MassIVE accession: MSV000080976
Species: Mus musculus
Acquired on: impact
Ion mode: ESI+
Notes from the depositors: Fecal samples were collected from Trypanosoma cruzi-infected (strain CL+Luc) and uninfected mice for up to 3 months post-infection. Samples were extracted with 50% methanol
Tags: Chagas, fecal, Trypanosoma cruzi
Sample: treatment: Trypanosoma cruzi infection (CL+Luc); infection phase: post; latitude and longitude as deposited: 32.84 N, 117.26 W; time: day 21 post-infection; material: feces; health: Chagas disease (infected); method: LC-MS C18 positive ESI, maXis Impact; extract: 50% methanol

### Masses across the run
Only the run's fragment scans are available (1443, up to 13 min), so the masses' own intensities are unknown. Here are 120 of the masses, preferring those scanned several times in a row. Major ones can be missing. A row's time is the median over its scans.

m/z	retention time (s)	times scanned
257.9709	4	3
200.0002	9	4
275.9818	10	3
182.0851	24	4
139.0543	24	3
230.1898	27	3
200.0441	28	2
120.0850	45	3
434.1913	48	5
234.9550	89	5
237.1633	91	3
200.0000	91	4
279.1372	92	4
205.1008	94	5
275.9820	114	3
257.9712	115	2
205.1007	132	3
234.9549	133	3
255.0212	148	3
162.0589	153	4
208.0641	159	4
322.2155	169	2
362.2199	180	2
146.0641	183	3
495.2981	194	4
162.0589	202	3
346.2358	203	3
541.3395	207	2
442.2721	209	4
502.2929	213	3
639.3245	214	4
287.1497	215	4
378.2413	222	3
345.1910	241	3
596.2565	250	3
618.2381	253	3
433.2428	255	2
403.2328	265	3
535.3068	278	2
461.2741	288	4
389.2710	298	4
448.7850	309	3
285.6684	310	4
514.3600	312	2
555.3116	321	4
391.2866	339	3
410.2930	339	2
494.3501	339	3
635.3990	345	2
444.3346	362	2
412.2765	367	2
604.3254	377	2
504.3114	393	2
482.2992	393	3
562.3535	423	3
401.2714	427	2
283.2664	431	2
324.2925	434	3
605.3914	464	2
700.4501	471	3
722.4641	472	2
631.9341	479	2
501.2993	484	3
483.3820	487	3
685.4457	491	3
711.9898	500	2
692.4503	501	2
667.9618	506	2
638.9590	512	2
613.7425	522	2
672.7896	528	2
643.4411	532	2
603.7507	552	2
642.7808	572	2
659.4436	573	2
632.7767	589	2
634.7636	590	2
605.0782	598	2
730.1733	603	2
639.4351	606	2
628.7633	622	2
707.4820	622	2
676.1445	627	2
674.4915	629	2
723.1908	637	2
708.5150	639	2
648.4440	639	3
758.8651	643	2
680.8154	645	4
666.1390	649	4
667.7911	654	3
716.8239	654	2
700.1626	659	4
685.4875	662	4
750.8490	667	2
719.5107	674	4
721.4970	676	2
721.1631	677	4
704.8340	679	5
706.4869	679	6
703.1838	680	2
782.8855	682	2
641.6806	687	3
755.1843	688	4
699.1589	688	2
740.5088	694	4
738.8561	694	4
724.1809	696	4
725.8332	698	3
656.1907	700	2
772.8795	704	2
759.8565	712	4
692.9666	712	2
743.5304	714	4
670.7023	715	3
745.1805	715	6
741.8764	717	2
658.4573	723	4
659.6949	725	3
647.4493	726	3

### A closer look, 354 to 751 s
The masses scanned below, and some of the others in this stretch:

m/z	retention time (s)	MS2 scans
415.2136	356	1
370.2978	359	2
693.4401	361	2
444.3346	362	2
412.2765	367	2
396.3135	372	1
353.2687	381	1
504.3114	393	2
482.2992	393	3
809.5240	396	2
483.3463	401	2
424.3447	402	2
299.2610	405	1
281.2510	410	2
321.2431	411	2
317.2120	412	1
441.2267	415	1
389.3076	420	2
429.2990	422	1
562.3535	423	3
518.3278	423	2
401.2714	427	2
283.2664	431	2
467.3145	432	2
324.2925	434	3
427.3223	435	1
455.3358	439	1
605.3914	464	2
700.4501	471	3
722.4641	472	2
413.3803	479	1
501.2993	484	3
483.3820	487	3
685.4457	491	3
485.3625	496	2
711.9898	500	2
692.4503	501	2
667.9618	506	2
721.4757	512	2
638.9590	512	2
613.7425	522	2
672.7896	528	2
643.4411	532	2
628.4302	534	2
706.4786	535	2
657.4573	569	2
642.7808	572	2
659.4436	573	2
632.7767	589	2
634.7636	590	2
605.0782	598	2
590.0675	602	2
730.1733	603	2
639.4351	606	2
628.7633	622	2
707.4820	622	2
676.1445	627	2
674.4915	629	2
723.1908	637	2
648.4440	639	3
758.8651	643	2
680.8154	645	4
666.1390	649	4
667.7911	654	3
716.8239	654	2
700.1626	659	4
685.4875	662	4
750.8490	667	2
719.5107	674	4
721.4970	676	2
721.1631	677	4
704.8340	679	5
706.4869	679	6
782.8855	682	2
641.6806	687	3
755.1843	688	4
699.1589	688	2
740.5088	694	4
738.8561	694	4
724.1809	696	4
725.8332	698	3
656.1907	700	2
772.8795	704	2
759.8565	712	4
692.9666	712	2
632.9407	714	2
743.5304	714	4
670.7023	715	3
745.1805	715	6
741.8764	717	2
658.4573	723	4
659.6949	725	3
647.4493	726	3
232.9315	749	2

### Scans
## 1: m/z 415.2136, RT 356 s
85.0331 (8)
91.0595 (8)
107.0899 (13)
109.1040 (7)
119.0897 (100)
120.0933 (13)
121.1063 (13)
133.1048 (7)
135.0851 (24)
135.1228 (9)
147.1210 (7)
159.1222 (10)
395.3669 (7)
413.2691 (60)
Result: Best ion formula, uncertain: C24H31O6+. Much of the strong signal is not assigned to this ion.

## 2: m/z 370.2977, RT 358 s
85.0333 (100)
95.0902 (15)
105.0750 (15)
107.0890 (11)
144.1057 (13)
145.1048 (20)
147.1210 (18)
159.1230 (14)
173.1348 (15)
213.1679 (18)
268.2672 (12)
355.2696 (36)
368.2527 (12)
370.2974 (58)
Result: The ion is C21H40NO4+. This scan alone may not settle the call. Much of the strong signal is not assigned to this ion.

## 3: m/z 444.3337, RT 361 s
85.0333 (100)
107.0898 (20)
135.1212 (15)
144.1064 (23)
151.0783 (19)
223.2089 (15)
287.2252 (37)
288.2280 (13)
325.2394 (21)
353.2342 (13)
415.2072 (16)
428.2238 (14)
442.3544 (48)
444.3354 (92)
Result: Best ion formula, uncertain: C24H46NO6+. Much of the strong signal is not assigned to this ion.

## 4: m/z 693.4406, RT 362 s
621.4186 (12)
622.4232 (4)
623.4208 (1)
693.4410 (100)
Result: Best ion formula, uncertain: C33H66NaO13+. Another ion of the same compound would help confirm this.

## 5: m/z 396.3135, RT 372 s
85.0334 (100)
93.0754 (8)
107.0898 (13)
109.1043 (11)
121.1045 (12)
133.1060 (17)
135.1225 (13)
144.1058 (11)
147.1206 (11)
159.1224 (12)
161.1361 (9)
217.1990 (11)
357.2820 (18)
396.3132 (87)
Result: Best ion formula, uncertain: C23H42NO4+. Much of the strong signal is not assigned to this ion.

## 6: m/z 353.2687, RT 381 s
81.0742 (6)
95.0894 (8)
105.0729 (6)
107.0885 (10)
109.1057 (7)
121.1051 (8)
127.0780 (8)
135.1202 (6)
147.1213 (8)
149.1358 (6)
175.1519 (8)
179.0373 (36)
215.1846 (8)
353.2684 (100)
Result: Not annotated.

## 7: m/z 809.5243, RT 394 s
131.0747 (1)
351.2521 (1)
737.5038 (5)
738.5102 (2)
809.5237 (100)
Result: Best ion formula, uncertain: C39H78NaO15+. Another ion of the same compound would help confirm this.
Peaks:
351.2521 = C19H36NaO4+
737.5038 = C36H74NaO13+ (C3H4O2 lost)
809.5237 = C39H78NaO15+ (precursor)

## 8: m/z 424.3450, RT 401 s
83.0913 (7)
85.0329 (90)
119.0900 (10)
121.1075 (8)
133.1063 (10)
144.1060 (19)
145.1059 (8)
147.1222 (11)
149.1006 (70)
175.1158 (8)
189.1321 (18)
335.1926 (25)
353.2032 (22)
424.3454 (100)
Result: Best ion formula, uncertain: C25H46NO4+. This scan alone may not settle the call. Much of the strong signal is not assigned to this ion.

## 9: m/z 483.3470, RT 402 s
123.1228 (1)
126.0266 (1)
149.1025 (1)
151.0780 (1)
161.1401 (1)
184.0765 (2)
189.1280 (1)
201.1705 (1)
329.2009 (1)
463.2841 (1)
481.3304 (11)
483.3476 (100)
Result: Best ion formula, uncertain: C29H48NaO4+.

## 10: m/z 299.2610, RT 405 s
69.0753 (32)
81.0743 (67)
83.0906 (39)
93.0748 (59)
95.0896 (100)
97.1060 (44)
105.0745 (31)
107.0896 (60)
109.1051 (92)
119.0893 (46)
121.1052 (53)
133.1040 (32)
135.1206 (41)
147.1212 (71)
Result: The ion is C18H35O3+. This scan alone may not settle the call. Much of the strong signal is not assigned to this ion.

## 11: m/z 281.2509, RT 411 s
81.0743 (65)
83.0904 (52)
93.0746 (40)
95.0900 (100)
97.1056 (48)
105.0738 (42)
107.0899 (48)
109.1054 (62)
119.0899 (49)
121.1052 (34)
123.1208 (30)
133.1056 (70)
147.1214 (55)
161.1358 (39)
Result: The ion is C18H33O2+. Much of the strong signal is not assigned to this ion.

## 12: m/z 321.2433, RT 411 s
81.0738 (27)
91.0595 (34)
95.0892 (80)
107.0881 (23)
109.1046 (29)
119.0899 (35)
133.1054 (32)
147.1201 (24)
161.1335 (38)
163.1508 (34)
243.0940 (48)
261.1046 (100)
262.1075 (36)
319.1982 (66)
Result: Best ion formula, uncertain: C20H33O3+. This scan alone may not settle the call. Much of the strong signal is not assigned to this ion.

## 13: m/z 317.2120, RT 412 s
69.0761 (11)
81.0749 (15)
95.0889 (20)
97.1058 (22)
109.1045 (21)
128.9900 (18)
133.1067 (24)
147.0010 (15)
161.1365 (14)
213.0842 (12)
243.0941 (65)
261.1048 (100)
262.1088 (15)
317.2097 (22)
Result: Best ion formula, uncertain: C20H29O3+. This scan alone may not settle the call. Much of the strong signal is not assigned to this ion.

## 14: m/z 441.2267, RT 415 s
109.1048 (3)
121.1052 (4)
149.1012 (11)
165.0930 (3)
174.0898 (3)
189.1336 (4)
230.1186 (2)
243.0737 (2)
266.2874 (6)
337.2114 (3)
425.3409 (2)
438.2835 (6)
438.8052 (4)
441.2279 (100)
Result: Best ion formula, uncertain: C24H34NaO6+. This scan alone may not settle the call.

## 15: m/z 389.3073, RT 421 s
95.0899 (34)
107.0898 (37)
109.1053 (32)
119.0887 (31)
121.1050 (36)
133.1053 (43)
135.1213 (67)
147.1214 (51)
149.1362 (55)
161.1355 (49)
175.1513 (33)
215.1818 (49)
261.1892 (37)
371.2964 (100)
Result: The ion is C25H41O3+. This scan alone may not settle the call. Much of the strong signal is not assigned to this ion.

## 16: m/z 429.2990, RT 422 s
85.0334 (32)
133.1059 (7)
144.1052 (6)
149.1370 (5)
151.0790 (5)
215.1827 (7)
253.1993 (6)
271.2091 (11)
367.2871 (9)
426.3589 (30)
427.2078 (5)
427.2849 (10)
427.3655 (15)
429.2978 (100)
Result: Best ion formula, uncertain: C25H42NaO4+. This scan alone may not settle the call.

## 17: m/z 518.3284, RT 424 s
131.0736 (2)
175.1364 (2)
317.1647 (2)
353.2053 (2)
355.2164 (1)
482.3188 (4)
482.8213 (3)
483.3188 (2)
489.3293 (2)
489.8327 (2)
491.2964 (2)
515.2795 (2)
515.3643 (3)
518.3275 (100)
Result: Best ion formula, uncertain: C26H49NO7P+. This scan alone may not settle the call.

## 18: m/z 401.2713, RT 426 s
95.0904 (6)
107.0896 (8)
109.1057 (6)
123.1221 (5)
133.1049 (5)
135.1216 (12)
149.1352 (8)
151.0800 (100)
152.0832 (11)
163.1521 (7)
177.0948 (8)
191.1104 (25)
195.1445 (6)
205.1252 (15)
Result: Best ion formula, uncertain: C25H37O4+. This scan alone may not settle the call. Much of the strong signal is not assigned to this ion.

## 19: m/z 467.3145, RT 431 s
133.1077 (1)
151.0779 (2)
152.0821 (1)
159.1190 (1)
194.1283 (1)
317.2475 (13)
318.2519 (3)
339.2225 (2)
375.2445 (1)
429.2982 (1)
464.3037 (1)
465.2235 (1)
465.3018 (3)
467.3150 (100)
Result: Best ion formula, uncertain: C28H44NaO4+. This scan alone may not settle the call.
Peaks:
317.2475 = C19H34NaO2+
429.2982 = C25H42NaO4+ (C3H2 lost)
467.3150 = C28H44NaO4+ (precursor)

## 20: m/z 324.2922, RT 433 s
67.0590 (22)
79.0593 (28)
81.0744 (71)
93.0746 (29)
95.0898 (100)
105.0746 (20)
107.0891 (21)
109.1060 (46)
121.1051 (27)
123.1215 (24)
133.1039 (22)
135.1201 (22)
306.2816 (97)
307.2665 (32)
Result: Best ion formula, uncertain: C20H38NO2+. This scan alone may not settle the call. Much of the strong signal is not assigned to this ion.

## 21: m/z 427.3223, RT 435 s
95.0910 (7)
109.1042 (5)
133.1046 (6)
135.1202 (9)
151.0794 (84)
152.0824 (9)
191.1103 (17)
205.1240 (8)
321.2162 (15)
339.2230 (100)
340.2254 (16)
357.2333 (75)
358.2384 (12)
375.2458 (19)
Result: Best ion formula, uncertain: C28H43O3+. Much of the strong signal is not assigned to this ion.

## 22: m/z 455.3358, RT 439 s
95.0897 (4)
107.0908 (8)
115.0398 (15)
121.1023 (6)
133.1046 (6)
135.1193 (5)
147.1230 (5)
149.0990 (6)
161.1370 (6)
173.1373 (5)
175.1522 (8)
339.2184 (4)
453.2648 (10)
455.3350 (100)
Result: The ion is C24H48NaO6+. This scan alone may not settle the call.

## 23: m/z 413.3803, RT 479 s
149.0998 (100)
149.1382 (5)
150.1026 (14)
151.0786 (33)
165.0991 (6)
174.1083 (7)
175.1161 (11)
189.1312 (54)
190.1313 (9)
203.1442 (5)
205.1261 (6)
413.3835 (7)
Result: Best ion formula, uncertain: C29H49O+. This scan alone may not settle the call. Much of the strong signal is not assigned to this ion.

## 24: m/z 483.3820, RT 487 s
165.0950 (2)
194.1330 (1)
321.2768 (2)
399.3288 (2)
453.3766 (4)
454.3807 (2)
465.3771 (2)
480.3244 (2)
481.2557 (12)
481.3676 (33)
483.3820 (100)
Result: Best ion formula, uncertain: C30H52NaO3+. This scan alone may not settle the call.

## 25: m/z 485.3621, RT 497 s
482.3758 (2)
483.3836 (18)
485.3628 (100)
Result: The ion is C29H50NaO4+. Another ion of the same compound would help confirm this.

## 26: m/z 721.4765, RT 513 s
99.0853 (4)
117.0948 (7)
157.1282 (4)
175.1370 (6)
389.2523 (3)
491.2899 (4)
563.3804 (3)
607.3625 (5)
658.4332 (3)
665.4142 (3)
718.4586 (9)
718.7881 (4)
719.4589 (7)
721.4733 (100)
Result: Precursor loses C4H8 to 665.4142.

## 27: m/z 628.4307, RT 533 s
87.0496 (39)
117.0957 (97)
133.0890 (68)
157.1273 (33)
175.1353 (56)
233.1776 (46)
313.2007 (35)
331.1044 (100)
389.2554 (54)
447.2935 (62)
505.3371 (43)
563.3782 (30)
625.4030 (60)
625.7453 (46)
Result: Likely siloxane background ion. This scan alone may not settle the call.

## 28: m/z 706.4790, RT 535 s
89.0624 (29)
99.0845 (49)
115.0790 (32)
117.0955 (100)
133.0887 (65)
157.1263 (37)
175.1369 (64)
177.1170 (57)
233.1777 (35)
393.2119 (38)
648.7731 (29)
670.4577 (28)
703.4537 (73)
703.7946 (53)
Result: Best ion formula, uncertain: C36H68NO12+. The call may need more than this one scan.

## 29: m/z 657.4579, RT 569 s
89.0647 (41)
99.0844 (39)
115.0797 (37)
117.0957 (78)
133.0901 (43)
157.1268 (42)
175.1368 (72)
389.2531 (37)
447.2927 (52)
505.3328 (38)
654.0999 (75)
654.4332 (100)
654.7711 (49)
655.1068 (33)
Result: Best ion formula, uncertain: C34H66NaO10+. The call may need more than this one scan. Much of the strong signal is not assigned to this ion.

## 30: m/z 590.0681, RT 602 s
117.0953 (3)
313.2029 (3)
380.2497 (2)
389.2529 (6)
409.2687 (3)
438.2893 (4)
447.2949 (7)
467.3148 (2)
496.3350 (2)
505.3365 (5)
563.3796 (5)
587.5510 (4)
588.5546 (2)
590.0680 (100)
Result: Likely inorganic or metal-containing ion. This scan alone may not settle the call.

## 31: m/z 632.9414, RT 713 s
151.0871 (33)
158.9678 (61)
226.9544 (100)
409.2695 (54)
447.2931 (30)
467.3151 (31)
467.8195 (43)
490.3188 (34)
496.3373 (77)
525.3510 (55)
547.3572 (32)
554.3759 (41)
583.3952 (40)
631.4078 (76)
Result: Likely inorganic or metal-containing ion. This scan alone may not settle the call.

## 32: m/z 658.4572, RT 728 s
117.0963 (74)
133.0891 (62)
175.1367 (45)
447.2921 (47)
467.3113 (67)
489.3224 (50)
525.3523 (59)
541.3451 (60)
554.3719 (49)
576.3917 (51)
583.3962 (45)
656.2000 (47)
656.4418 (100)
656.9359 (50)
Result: Best ion formula, uncertain: C35H64NO10+.

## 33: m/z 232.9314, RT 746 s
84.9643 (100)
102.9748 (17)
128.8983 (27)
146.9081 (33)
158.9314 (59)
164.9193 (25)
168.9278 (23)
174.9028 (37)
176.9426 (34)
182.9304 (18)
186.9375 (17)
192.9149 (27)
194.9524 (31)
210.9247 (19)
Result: Likely inorganic or metal-containing ion.

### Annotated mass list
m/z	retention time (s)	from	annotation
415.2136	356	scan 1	tentatively C24H31O6+ (the spectrum may be mixed)
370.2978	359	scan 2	probably C21H40NO4+ (the spectrum may be mixed)
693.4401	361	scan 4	tentatively C33H66NaO13+
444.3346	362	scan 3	tentatively C24H46NO6+ (the spectrum may be mixed)
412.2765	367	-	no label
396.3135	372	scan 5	tentatively C23H42NO4+ (the spectrum may be mixed)
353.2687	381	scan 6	no label
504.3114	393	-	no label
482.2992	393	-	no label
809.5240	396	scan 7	tentatively C39H78NaO15+
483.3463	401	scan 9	tentatively C29H48NaO4+
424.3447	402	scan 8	tentatively C25H46NO4+ (the spectrum may be mixed)
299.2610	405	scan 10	probably C18H35O3+ (the spectrum may be mixed)
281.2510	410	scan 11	probably C18H33O2+ (the spectrum may be mixed)
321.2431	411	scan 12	tentatively C20H33O3+ (the spectrum may be mixed)
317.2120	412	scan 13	tentatively C20H29O3+ (the spectrum may be mixed)
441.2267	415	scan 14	tentatively C24H34NaO6+
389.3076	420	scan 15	probably C25H41O3+ (the spectrum may be mixed)
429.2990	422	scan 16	tentatively C25H42NaO4+
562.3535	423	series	likely a PEG-type polymer or detergent, one of a series 44.026 Da apart in neutral mass
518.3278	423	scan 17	tentatively C26H49NO7P+, in a PEG-type series, so probably a contaminant
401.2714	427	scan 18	tentatively C25H37O4+ (the spectrum may be mixed)
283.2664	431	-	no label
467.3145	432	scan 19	tentatively C28H44NaO4+
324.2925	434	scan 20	tentatively C20H38NO2+ (the spectrum may be mixed)
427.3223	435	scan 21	tentatively C28H43O3+ (the spectrum may be mixed)
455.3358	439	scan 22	probably C24H48NaO6+
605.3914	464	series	likely a PEG-type polymer or detergent, one of a series 44.026 Da apart in neutral mass
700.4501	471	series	likely a PEG-type polymer or detergent, one of a series 44.026 Da apart in neutral mass
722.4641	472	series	likely a PEG-type polymer or detergent, one of a series 44.026 Da apart in neutral mass
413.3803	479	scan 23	tentatively C29H49O+ (the spectrum may be mixed)
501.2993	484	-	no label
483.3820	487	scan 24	tentatively C30H52NaO3+
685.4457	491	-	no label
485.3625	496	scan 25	probably C29H50NaO4+
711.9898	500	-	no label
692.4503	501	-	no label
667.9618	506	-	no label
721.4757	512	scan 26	no label
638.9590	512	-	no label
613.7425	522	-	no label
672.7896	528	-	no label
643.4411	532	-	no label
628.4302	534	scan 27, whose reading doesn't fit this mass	no label
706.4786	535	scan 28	tentatively C36H68NO12+
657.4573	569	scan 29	tentatively C34H66NaO10+ (the spectrum may be mixed), in a PEG-type series, so probably a contaminant
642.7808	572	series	likely a PEG-type polymer or detergent, one of a series 44.026 Da apart in neutral mass
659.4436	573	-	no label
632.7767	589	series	likely a PEG-type polymer or detergent, one of a series 44.026 Da apart in neutral mass
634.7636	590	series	likely a PEG-type polymer or detergent, one of a series 44.026 Da apart in neutral mass
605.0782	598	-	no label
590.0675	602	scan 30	probably an inorganic or metal-containing ion
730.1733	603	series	likely a PEG-type polymer or detergent, one of a series 44.026 Da apart in neutral mass
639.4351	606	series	likely a PEG-type polymer or detergent, one of a series 44.026 Da apart in neutral mass
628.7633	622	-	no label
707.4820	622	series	likely a PEG-type polymer or detergent, one of a series 44.026 Da apart in neutral mass
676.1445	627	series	likely a PEG-type polymer or detergent, one of a series 44.026 Da apart in neutral mass
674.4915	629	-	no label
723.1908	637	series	likely a PEG-type polymer or detergent, one of a series 44.026 Da apart in neutral mass
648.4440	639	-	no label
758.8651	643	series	likely a PEG-type polymer or detergent, one of a series 44.026 Da apart in neutral mass
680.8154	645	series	likely a PEG-type polymer or detergent, one of a series 44.026 Da apart in neutral mass
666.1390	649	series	likely a PEG-type polymer or detergent, one of a series 44.026 Da apart in neutral mass
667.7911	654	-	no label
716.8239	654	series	likely a PEG-type polymer or detergent, one of a series 44.026 Da apart in neutral mass
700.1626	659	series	likely a PEG-type polymer or detergent, one of a series 44.026 Da apart in neutral mass
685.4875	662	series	likely a PEG-type polymer or detergent, one of a series 44.026 Da apart in neutral mass
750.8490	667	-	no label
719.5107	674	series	likely a PEG-type polymer or detergent, one of a series 44.026 Da apart in neutral mass
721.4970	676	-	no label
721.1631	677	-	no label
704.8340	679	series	likely a PEG-type polymer or detergent, one of a series 44.026 Da apart in neutral mass
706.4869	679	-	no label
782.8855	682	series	likely a PEG-type polymer or detergent, one of a series 44.026 Da apart in neutral mass
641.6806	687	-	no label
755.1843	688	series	likely a PEG-type polymer or detergent, one of a series 44.026 Da apart in neutral mass
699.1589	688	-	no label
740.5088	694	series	likely a PEG-type polymer or detergent, one of a series 44.026 Da apart in neutral mass
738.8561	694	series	likely a PEG-type polymer or detergent, one of a series 44.026 Da apart in neutral mass
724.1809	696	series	likely a PEG-type polymer or detergent, one of a series 44.026 Da apart in neutral mass
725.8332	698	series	likely a PEG-type polymer or detergent, one of a series 44.026 Da apart in neutral mass
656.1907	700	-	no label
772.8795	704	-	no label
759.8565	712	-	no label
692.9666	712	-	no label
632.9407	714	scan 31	probably an inorganic or metal-containing ion
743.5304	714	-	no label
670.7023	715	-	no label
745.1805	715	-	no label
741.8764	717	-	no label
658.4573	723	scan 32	tentatively C35H64NO10+
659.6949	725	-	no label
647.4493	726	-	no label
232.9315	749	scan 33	probably an inorganic or metal-containing ion